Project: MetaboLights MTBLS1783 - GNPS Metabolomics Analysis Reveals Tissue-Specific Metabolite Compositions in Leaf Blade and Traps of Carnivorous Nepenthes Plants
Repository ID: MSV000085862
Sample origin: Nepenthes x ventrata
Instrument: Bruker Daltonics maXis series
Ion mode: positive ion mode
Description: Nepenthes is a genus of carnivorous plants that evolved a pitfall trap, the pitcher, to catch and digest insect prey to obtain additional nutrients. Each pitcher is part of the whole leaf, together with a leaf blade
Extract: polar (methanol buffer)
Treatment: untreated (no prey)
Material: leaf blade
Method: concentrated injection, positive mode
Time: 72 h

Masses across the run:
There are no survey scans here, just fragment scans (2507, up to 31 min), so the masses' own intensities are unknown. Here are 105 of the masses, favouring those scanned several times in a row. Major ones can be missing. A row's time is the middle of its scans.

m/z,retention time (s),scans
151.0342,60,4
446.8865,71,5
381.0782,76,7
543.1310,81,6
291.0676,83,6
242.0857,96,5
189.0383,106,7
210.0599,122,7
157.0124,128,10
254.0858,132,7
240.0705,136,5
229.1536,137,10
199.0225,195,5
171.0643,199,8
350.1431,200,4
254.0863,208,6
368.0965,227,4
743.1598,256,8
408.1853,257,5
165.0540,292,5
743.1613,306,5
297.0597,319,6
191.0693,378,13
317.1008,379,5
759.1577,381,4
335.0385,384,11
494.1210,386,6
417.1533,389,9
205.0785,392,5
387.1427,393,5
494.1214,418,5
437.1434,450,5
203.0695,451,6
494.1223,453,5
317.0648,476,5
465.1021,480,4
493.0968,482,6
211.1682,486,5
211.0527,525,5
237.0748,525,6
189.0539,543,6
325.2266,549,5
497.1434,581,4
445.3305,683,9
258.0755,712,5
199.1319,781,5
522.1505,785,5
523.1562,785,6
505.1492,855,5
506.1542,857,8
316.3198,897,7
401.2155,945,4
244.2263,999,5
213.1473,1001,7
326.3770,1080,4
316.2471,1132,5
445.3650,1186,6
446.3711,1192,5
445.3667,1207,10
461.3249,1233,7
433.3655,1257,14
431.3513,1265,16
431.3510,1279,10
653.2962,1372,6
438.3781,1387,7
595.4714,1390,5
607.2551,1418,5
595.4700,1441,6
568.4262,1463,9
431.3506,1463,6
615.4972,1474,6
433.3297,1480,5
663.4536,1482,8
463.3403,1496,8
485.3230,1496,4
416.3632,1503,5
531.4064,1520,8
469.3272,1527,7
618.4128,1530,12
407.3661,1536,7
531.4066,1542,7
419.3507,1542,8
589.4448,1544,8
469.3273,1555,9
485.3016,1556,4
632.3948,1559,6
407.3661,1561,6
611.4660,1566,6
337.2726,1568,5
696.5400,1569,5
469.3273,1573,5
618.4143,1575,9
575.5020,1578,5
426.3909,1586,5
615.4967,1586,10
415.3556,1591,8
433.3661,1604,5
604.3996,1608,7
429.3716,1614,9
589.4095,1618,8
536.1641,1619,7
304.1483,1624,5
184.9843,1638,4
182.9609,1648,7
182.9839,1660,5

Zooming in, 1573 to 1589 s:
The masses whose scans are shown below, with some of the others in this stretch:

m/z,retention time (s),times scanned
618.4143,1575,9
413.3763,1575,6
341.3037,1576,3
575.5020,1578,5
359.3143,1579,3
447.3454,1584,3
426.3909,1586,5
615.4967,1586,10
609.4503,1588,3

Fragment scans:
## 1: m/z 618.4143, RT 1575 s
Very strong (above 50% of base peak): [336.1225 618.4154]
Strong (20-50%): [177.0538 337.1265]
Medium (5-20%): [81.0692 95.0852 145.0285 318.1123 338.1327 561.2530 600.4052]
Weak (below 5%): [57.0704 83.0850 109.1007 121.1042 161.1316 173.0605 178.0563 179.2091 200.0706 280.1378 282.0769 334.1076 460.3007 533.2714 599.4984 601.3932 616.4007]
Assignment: Low-mass fragments fit 161.1316 C12H17+, 109.1007 C8H13+, 95.0852 C7H11+, 83.0850 C6H11+, 81.0692 C6H9+, 57.0704 C4H9+.

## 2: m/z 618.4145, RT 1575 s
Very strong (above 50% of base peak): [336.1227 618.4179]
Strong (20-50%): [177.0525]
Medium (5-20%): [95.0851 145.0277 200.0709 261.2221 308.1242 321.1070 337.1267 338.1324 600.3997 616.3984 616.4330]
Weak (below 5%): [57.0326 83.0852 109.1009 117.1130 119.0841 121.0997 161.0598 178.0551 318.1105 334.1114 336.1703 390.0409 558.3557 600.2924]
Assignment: Low-mass fragments fit 117.1130 C4H13N4+, 95.0851 C7H11+, 83.0852 C6H11+.

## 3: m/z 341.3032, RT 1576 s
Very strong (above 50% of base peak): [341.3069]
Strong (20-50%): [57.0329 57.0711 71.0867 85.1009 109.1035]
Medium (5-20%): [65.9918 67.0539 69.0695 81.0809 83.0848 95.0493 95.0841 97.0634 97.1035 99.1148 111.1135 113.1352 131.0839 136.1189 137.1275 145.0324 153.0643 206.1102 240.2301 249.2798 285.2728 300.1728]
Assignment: Low-mass fragments fit 95.0493 C6H7O+, 85.1009 C6H13+, 83.0848 C6H11+, 69.0695 C5H9+, 67.0539 C5H7+, 57.0329 C3H5O+.

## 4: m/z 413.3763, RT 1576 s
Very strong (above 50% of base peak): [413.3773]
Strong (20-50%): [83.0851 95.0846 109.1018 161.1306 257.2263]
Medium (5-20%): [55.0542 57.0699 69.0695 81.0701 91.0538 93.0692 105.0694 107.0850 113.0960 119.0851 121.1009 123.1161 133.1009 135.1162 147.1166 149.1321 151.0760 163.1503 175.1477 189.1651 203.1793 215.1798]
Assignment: C29H49O+; most likely C29H48O as [M+H]+. No structure assigned. Confidence 0.82.
Fragment ions:
- 55.0542: C4H7+
- 57.0699: C4H9+
- 69.0695: C5H9+
- 81.0701: C6H9+
- 83.0851: C6H11+
- 91.0538: C7H7+
- 93.0692: C7H9+
- 95.0846: C7H11+
- 105.0694: C8H9+
- 107.0850: C8H11+
- 109.1018: C8H13+
- 113.0960: C7H13O+
- 119.0851: C9H11+
- 121.1009: C9H13+
- 123.1161: C9H15+
- 133.1009: C10H13+
- 135.1162: C10H15+
- 147.1166: C11H15+
- 149.1321: C11H17+
- 175.1477: C13H19+
- 203.1793: C15H23+
- 215.1798: C16H23+
- 257.2263: C19H29+
- 413.3773: C29H49O+ (precursor)

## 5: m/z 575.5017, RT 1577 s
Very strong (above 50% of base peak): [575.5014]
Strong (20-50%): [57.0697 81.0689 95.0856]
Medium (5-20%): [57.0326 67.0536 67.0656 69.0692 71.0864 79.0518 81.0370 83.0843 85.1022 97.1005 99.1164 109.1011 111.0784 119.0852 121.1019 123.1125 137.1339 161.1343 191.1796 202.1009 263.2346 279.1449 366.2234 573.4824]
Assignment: Ion formula probably C37H67O4+. Confidence 0.75.
Fragment ions:
- 57.0326: C3H5O+
- 57.0697: C4H9+
- 67.0536: C5H7+
- 69.0692: C5H9+
- 71.0864: C5H11+
- 81.0689: C6H9+
- 95.0856: C7H11+
- 97.1005: C7H13+
- 99.1164: C7H15+
- 109.1011: C8H13+
- 119.0852: C9H11+
- 121.1019: C9H13+
- 191.1796: C14H23+
- 575.5014: C37H67O4+ (precursor)

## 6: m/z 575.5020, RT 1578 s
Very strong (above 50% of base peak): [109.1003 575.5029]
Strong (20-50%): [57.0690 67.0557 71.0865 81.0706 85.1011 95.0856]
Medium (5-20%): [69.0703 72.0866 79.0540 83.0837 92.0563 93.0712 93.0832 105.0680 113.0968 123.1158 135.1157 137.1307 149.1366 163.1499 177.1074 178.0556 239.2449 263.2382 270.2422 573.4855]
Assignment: C37H67O4+; most likely C37H68O5 as [M+H-H2O]+. No structure assigned. Confidence 0.88. Likely class: Glycerolipids.
Fragment ions:
- 57.0690: C4H9+
- 69.0703: C5H9+
- 79.0540: C6H7+
- 81.0706: C6H9+
- 85.1011: C6H13+
- 95.0856: C7H11+
- 109.1003: C8H13+
- 113.0968: C7H13O+
- 123.1158: C9H15+
- 135.1157: C10H15+
- 575.5029: C37H67O4+ (precursor)

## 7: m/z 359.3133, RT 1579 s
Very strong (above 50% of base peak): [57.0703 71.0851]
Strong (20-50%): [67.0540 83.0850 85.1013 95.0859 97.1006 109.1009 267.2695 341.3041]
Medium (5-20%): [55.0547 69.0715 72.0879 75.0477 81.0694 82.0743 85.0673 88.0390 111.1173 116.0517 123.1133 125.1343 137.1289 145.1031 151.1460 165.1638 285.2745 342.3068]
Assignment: C21H42O4, [M+H]+: MG 18:0 or an isomer (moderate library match). The spectrum gives chain length, not branching or attachment site. Belongs to monoacylglycerol.
Fragment ions:
- 55.0547: C4H7+
- 57.0703: C4H9+
- 67.0540: C5H7+
- 71.0851: C5H11+
- 81.0694: C6H9+
- 83.0850: C6H11+
- 85.1013: C6H13+
- 95.0859: C7H11+
- 97.1006: C7H13+
- 109.1009: C8H13+
- 111.1173: C8H15+
- 165.1638: C12H21+
- 341.3041: C21H41O3+ loss of H2O

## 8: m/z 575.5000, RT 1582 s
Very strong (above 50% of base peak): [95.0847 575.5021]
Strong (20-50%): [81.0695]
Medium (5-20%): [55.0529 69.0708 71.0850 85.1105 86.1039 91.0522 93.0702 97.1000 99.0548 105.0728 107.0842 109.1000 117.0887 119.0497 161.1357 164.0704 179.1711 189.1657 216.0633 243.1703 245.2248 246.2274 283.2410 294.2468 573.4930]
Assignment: C37H67O4+; most likely C37H68O5 as [M+H-H2O]+. No structure assigned. Confidence 0.78. Likely class: Glycerolipids. This scan alone may not settle the call.
Fragment ions:
- 71.0850: C5H11+
- 81.0695: C6H9+
- 93.0702: C7H9+
- 95.0847: C7H11+
- 97.1000: C7H13+
- 109.1000: C8H13+
- 119.0497: C8H7O+
- 245.2248: C18H29+
- 283.2410: C21H31+
- 575.5021: C37H67O4+ (precursor)

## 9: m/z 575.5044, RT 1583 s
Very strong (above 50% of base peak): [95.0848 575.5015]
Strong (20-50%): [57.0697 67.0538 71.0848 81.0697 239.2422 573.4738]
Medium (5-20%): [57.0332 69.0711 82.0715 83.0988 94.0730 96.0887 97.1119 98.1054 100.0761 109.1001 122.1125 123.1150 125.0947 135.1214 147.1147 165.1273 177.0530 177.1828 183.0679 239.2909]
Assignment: Ion formula probably C37H67O4+. This scan alone may not settle the call.

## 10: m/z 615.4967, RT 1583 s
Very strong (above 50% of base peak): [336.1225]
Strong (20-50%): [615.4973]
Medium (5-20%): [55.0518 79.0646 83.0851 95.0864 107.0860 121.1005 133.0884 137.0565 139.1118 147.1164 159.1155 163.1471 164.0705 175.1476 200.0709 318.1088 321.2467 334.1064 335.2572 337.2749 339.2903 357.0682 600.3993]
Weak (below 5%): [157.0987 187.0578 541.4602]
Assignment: Composition C39H67O5+; not identified further. This scan alone may not settle the call. Some main peaks are unassigned, so the spectrum may be mixed.

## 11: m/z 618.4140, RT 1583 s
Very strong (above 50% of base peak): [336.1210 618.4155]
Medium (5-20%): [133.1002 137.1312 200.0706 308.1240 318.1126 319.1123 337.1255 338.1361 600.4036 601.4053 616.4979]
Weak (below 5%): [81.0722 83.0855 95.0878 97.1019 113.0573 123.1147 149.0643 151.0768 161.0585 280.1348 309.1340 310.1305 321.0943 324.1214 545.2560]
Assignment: Formula candidates: C32H61NO8P+ 0.86. If right, neutral C32H60NO8P, [M+H]+. If C32H61NO8P+: fragments: 600.4036 C32H59NO7P+, 308.1240 C12H23NO6P+, 200.0706 C12H10NO2+, 137.1312 C10H17+, 133.1002 C10H13+.

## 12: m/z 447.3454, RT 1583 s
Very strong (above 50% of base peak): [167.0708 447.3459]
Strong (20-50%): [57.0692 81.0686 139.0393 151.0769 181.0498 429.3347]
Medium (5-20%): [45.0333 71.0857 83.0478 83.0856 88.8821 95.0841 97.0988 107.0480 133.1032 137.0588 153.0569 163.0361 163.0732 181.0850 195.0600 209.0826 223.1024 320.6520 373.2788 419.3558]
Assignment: Composition C28H47O4+; not identified further.

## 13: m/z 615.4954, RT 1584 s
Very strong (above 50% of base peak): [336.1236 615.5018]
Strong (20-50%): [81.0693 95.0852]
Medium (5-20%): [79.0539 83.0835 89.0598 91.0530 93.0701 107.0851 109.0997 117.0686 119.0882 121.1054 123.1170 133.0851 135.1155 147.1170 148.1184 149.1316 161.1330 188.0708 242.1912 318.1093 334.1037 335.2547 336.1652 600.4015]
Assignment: Low-mass fragments fit 161.1330 C12H17+, 149.1316 C11H17+, 147.1170 C11H15+, 123.1170 C9H15+, 107.0851 C8H11+, 95.0852 C7H11+, 93.0701 C7H9+, 89.0598 C4H9O2+, 81.0693 C6H9+, 79.0539 C6H7+.

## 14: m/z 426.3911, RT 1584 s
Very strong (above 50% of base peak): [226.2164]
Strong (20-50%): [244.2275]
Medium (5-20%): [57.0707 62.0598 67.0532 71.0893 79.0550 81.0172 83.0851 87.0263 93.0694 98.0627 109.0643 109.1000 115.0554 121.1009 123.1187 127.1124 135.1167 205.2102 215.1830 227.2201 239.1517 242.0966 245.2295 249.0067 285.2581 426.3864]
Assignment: Ion formula probably C26H52NO3+. Confidence 0.83.
Fragment ions:
- 57.0707: C4H9+
- 62.0598: C2H8NO+
- 67.0532: C5H7+
- 79.0550: C6H7+
- 83.0851: C6H11+
- 93.0694: C7H9+
- 109.0643: C7H9O+
- 109.1000: C8H13+
- 121.1009: C9H13+
- 127.1124: C8H15O+
- 135.1167: C10H15+
- 226.2164: C14H28NO+
- 244.2275: C14H30NO2+
Structure candidates for C26H51NO3 [M+H]+, most likely first:
- 0.04 2-[2-(dodecanoylamino)ethyl]dodecanoic acid, CCCCCCCCCCCC(=O)NCCC(CCCCCCCCCC)C(=O)O
- 0.04 2-(dodecanoylamino)ethyl dodecanoate, CCCCCCCCCCCC(=O)NCCOC(=O)CCCCCCCCCCC
- 0.92 other

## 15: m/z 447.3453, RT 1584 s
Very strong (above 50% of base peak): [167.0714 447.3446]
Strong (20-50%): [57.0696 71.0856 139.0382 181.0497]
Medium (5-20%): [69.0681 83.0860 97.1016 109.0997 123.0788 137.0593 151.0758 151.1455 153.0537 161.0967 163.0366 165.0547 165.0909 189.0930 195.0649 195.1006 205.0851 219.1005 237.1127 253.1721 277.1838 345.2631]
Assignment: Ion formula probably C28H47O4+. Confidence 0.83.
Fragment ions:
- 57.0696: C4H9+
- 71.0856: C5H11+
- 83.0860: C6H11+
- 97.1016: C7H13+
- 137.0593: C8H9O2+
- 139.0382: C7H7O3+
- 151.0758: C9H11O2+
- 153.0537: C8H9O3+
- 161.0967: C11H13O+
- 165.0547: C9H9O3+
- 165.0909: C10H13O2+
- 181.0497: C9H9O4+
- 195.0649: C10H11O4+
- 195.1006: C11H15O3+
- 205.0851: C12H13O3+
- 219.1005: C13H15O3+
- 237.1127: C13H17O4+
- 447.3446: C28H47O4+ (precursor)

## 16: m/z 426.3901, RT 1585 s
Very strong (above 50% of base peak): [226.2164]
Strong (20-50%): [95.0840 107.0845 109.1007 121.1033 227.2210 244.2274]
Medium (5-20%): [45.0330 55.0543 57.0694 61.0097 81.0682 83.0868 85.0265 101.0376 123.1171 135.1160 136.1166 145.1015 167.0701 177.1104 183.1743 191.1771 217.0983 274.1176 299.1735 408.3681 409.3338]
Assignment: Composition C26H52NO3+; not identified further. This scan alone may not settle the call. Confidence 0.91.
Fragment ions:
- 45.0330: C2H5O+
- 55.0543: C4H7+
- 57.0694: C4H9+
- 101.0376: C8H5+
- 107.0845: C8H11+
- 109.1007: C8H13+
- 123.1171: C9H15+
- 135.1160: C10H15+
- 145.1015: C11H13+
- 183.1743: C12H23O+
- 226.2164: C14H28NO+
- 244.2274: C14H30NO2+

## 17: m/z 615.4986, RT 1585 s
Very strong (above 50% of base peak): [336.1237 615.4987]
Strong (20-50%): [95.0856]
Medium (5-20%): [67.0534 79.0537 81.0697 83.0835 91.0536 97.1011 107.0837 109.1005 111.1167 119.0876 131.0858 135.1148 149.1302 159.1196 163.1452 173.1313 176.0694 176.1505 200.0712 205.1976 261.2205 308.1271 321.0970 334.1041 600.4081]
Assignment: Composition C39H67O5+; not identified further. This scan alone may not settle the call.

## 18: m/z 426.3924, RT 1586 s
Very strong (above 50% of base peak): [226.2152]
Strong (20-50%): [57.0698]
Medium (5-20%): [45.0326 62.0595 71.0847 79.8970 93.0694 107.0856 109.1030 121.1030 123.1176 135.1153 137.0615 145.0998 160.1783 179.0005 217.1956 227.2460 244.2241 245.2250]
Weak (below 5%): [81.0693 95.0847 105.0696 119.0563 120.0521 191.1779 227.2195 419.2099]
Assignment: C26H52NO3+; most likely C26H51NO3 as [M+H]+. No structure assigned. Confidence 0.73.
Fragment ions:
- 45.0326: C2H5O+
- 57.0698: C4H9+
- 62.0595: C2H8NO+
- 71.0847: C5H11+
- 81.0693: C6H9+
- 93.0694: C7H9+
- 95.0847: C7H11+
- 105.0696: C8H9+
- 107.0856: C8H11+
- 191.1779: C14H23+
- 217.1956: C16H25+
- 226.2152: C14H28NO+
Structure candidates for C26H51NO3 [M+H]+, most likely first:
- 0.07 2-(dodecanoylamino)ethyl dodecanoate, CCCCCCCCCCCC(=O)NCCOC(=O)CCCCCCCCCCC
- 0.03 2-[2-(dodecanoylamino)ethyl]dodecanoic acid, CCCCCCCCCCCC(=O)NCCC(CCCCCCCCCC)C(=O)O
- 0.90 other

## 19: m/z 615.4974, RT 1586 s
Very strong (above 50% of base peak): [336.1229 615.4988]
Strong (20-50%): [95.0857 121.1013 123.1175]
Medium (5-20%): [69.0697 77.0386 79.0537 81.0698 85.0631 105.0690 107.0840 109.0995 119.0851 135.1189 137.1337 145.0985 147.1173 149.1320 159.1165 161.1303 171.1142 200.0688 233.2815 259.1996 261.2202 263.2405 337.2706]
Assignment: Composition C39H67O5+; not identified further. Confidence 0.96.
Fragment ions:
- 69.0697: C5H9+
- 77.0386: C6H5+
- 79.0537: C6H7+
- 81.0698: C6H9+
- 95.0857: C7H11+
- 105.0690: C8H9+
- 119.0851: C9H11+
- 121.1013: C9H13+
- 123.1175: C9H15+
- 147.1173: C11H15+
- 149.1320: C11H17+
- 159.1165: C12H15+
- 261.2202: C18H29O+
- 615.4988: C39H67O5+ (precursor)

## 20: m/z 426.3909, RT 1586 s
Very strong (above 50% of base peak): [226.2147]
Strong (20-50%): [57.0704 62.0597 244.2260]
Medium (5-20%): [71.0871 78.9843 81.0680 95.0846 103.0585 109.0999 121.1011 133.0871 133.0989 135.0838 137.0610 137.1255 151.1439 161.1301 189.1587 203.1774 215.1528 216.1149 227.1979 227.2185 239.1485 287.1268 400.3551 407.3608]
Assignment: C26H52NO3+; most likely C26H51NO3 as [M+H]+. No structure assigned. This scan alone may not settle the call. Confidence 0.76.
Fragment ions:
- 57.0704: C4H9+
- 62.0597: C2H8NO+
- 95.0846: C7H11+
- 121.1011: C9H13+
- 226.2147: C14H28NO+
- 244.2260: C14H30NO2+

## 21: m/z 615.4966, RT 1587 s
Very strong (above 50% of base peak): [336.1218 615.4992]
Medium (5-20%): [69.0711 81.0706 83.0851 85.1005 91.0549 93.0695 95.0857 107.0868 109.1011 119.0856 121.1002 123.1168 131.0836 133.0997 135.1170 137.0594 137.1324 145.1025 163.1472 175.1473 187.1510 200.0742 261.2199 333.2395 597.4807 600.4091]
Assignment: Composition C39H67O5+; not identified further. Confidence 0.95.
Fragment ions:
- 81.0706: C6H9+
- 83.0851: C6H11+
- 85.1005: C6H13+
- 91.0549: C7H7+
- 93.0695: C7H9+
- 95.0857: C7H11+
- 109.1011: C8H13+
- 119.0856: C9H11+
- 121.1002: C9H13+
- 123.1168: C9H15+
- 135.1170: C10H15+
- 137.0594: C8H9O2+
- 137.1324: C10H17+
- 163.1472: C12H19+
- 175.1473: C13H19+
- 261.2199: C18H29O+
- 333.2395: C21H33O3+
- 615.4992: C39H67O5+ (precursor)

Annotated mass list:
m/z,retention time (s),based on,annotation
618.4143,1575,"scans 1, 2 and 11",unlabelled
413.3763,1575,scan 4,probably C29H48O [M+H]+
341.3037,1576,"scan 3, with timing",probably [M+H-H2O]+ of the molecule that gives 359.3143 (tentatively MG 18:0 or an isomer)
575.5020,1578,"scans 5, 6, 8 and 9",probably C37H68O5 [M+H-H2O]+
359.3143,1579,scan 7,"tentatively MG 18:0 or an isomer, C21H42O4 [M+H]+"
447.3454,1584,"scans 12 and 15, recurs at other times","probably C28H47O4+ (perhaps background, or a peak's tail)"
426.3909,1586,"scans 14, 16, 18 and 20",probably C26H51NO3 [M+H]+
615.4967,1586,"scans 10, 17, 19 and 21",probably C39H67O5+ (the spectrum may be mixed)
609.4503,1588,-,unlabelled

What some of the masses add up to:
- At 1579 s, 2 masses probably come from one molecule, tentatively MG 18:0 or an isomer (C21H42O4): 359.3143 [M+H]+ and 341.3037 [M+H-H2O]+.